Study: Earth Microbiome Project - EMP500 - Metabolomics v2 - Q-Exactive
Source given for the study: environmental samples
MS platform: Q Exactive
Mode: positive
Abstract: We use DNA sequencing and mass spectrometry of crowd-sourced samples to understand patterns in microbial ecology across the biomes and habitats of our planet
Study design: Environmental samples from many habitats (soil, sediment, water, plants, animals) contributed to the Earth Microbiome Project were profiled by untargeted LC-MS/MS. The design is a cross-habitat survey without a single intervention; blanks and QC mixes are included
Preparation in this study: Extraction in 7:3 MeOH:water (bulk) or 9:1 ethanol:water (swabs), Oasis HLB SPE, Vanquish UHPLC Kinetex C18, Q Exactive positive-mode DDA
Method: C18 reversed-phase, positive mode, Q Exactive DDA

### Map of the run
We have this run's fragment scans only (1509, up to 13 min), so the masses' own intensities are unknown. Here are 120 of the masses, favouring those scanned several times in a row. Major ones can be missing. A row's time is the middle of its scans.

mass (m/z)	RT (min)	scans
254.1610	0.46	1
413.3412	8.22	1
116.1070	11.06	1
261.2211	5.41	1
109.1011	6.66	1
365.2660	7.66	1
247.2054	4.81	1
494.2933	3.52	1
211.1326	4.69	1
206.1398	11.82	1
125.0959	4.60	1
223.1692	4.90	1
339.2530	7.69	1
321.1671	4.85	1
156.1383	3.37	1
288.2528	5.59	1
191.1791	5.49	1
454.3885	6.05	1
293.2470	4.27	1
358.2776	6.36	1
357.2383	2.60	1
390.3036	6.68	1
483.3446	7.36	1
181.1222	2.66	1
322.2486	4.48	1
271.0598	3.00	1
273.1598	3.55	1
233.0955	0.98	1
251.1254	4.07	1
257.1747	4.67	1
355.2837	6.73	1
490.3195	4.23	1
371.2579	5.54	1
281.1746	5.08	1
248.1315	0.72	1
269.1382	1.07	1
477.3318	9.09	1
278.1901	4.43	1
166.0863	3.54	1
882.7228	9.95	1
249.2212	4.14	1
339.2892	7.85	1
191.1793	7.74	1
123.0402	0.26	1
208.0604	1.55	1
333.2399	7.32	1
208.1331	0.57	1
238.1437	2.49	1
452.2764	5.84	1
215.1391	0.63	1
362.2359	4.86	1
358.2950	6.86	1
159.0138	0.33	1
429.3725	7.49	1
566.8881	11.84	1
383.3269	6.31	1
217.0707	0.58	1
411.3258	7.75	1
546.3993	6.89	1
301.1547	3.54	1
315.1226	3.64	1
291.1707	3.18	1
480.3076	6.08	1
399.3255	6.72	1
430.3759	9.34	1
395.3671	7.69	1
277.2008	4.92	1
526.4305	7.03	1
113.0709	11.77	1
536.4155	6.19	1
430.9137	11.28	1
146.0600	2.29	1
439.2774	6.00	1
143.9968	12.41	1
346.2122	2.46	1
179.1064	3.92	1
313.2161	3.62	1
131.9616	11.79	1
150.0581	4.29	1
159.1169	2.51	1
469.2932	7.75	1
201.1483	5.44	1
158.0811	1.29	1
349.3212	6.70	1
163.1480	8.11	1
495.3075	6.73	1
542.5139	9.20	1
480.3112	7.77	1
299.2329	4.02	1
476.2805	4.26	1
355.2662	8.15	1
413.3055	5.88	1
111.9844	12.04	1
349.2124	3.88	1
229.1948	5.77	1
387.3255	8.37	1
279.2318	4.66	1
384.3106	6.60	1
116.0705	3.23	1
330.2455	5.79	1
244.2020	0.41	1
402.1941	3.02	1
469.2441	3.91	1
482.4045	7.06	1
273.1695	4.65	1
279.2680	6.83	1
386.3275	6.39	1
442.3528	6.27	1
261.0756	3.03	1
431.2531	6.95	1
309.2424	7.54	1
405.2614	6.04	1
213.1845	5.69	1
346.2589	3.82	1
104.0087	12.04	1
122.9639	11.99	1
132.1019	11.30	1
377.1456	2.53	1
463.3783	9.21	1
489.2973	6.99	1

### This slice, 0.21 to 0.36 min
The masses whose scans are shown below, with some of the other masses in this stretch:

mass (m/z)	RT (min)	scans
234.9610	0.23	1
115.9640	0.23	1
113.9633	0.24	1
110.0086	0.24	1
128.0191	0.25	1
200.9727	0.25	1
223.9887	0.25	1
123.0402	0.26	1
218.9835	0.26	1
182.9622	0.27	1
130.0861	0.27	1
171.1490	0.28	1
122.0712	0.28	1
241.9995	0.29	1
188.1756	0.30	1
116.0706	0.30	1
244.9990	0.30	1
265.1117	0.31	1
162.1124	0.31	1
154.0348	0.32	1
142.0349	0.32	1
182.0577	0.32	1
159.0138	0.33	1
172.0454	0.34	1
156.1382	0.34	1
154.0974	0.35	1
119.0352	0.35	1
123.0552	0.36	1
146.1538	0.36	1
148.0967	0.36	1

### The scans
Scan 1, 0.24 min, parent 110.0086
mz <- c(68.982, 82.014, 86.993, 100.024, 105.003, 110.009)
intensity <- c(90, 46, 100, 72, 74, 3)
Likely magnesium adduct ion: MgC3H4NO2+.

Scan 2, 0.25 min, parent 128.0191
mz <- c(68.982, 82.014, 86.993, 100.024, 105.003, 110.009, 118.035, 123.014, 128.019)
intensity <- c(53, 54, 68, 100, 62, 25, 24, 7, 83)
Likely magnesium adduct ion: MgC3H6NO3+.

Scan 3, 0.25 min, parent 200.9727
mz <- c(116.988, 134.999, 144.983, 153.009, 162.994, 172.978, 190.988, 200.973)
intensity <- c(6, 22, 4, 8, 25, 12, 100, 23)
Likely calcium adduct ion: CaC8H3NO3+.

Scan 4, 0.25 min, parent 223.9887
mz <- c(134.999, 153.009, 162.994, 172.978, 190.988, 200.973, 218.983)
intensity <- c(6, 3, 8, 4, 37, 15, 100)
Reads as metal adduct ion.

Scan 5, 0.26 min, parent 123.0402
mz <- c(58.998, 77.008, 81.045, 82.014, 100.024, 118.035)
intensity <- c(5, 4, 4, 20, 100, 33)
Likely magnesium adduct ion: MgC4H7N2O+.

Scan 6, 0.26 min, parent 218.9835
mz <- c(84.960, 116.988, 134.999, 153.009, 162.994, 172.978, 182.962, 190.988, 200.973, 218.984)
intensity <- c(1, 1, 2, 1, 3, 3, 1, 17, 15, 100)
Reads as inorganic or metal-containing ion. A better scan would help confirm this.

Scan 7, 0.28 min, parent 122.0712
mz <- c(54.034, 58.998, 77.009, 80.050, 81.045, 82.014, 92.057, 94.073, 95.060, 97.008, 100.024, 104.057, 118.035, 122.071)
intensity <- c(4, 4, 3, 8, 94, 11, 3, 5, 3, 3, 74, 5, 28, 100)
Ion formula C6H8N3+; adduct and structure open. Possibly formed in the source.

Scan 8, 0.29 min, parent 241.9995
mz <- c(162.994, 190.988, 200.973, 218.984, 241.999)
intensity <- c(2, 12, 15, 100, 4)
Reads as inorganic or metal-containing ion.

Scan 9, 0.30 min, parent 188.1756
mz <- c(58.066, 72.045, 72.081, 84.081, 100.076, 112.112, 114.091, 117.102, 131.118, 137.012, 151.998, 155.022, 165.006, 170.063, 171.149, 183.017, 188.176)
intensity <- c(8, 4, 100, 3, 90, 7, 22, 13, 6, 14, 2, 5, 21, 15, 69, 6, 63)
[M+H]+ of C9H21N3O; best candidate, uncertain: N8-Acetylspermidine, CC(=O)NCCCCNCCCN. Class: Carboximidic acids and derivatives.
Possible structures for C9H21N3O [M+H]+ (probability):
- N8-Acetylspermidine, CC(=O)NCCCCNCCCN 0.61
- something else 0.39
Peak assignments:
- 188.176 C9H22N3O+ (precursor)
- 171.149 C9H19N2O+ (NH3 lost)
- 131.118 C6H15N2O+ (C3H7N lost)
- 117.102 C5H13N2O+ (C4H9N lost)
- 114.091 C6H12NO+ (C3H10N2 lost)
- 112.112 C7H14N+ (C2H8N2O lost)
- 100.076 C5H10NO+ (C4H12N2 lost)
- 72.081 C4H10N+
- 58.066 C3H8N+

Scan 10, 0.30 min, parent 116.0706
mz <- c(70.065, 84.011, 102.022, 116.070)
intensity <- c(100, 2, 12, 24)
Ion C5H10NO2+, likely [M+H]+ of C5H9NO2; structure open. Class: Carboxylic acids and derivatives. A better scan would help confirm this.
Possible structures for C5H9NO2 [M+H]+ (probability):
- Proline, O=C(O)C1CCCN1 0.29
- Allylglycine, C=CCC(N)C(=O)O 0.04
- something else 0.67
Peak assignments:
- 116.070 C5H10NO2+ (precursor)
- 70.065 C4H8N+ (CH2O2 lost)

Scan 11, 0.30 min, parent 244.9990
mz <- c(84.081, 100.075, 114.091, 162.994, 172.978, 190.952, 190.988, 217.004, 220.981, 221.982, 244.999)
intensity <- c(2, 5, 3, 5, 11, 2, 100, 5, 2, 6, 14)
Reads as metal adduct ion.

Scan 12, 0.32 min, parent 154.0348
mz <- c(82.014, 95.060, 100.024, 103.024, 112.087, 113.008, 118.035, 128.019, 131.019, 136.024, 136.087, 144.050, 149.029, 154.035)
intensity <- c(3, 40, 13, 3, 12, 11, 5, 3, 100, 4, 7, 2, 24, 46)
Unknown.

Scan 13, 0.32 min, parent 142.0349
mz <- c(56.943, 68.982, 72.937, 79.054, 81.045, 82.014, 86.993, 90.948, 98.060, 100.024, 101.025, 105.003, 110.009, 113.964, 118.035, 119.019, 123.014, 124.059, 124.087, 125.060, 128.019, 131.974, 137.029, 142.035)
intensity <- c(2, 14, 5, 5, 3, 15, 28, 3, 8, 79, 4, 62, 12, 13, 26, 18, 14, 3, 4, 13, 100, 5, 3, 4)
Losses from the precursor: CH4O to 110.009, C2H2O to 100.024, C2H4O2 to 82.014.

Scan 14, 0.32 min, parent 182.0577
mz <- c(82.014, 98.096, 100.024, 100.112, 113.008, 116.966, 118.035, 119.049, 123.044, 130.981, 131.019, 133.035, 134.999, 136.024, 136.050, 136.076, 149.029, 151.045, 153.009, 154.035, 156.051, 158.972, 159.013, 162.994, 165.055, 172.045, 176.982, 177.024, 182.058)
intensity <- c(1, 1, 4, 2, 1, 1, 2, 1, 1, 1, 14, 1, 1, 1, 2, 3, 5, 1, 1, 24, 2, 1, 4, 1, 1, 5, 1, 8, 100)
Best ion formula, uncertain: C7H13KNO2+. Another ion of the same compound would help confirm this.

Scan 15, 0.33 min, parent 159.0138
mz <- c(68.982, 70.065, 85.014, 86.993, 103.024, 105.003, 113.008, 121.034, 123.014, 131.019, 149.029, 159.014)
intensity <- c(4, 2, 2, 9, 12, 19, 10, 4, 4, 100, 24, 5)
Losses from the precursor: CO to 131.019, CH2O2 to 113.008.

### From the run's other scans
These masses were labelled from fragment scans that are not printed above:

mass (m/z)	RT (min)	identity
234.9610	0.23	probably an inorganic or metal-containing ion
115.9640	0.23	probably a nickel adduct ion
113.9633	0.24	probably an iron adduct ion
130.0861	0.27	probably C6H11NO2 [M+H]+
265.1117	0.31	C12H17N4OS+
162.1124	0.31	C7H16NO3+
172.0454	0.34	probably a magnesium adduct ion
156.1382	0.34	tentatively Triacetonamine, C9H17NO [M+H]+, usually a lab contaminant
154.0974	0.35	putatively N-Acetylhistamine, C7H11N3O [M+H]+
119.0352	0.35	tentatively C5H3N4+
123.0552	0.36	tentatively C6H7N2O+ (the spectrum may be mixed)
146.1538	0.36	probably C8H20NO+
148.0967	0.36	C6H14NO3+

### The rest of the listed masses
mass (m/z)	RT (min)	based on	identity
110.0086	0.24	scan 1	probably a magnesium adduct ion
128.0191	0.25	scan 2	probably a magnesium adduct ion
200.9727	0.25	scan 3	probably a calcium adduct ion
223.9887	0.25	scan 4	probably a metal adduct ion
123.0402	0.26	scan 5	probably a magnesium adduct ion
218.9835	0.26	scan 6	probably an inorganic or metal-containing ion
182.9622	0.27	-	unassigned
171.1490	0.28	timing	probably [M+H-NH3]+ of the molecule that gives 188.1756 (tentatively N8-Acetylspermidine)
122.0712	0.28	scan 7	probably C6H8N3+
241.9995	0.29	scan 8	probably an inorganic or metal-containing ion
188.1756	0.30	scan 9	tentatively N8-Acetylspermidine, C9H21N3O [M+H]+
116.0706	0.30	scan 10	probably C5H9NO2 [M+H]+
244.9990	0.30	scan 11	probably a metal adduct ion
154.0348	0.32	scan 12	unassigned
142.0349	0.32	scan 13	unassigned
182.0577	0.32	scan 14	tentatively C7H13KNO2+
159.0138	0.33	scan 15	unassigned

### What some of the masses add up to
- At 0.30 min, 2 masses probably come from one molecule, tentatively N8-Acetylspermidine (C9H21N3O): 188.1756 [M+H]+ and 171.1490 [M+H-NH3]+.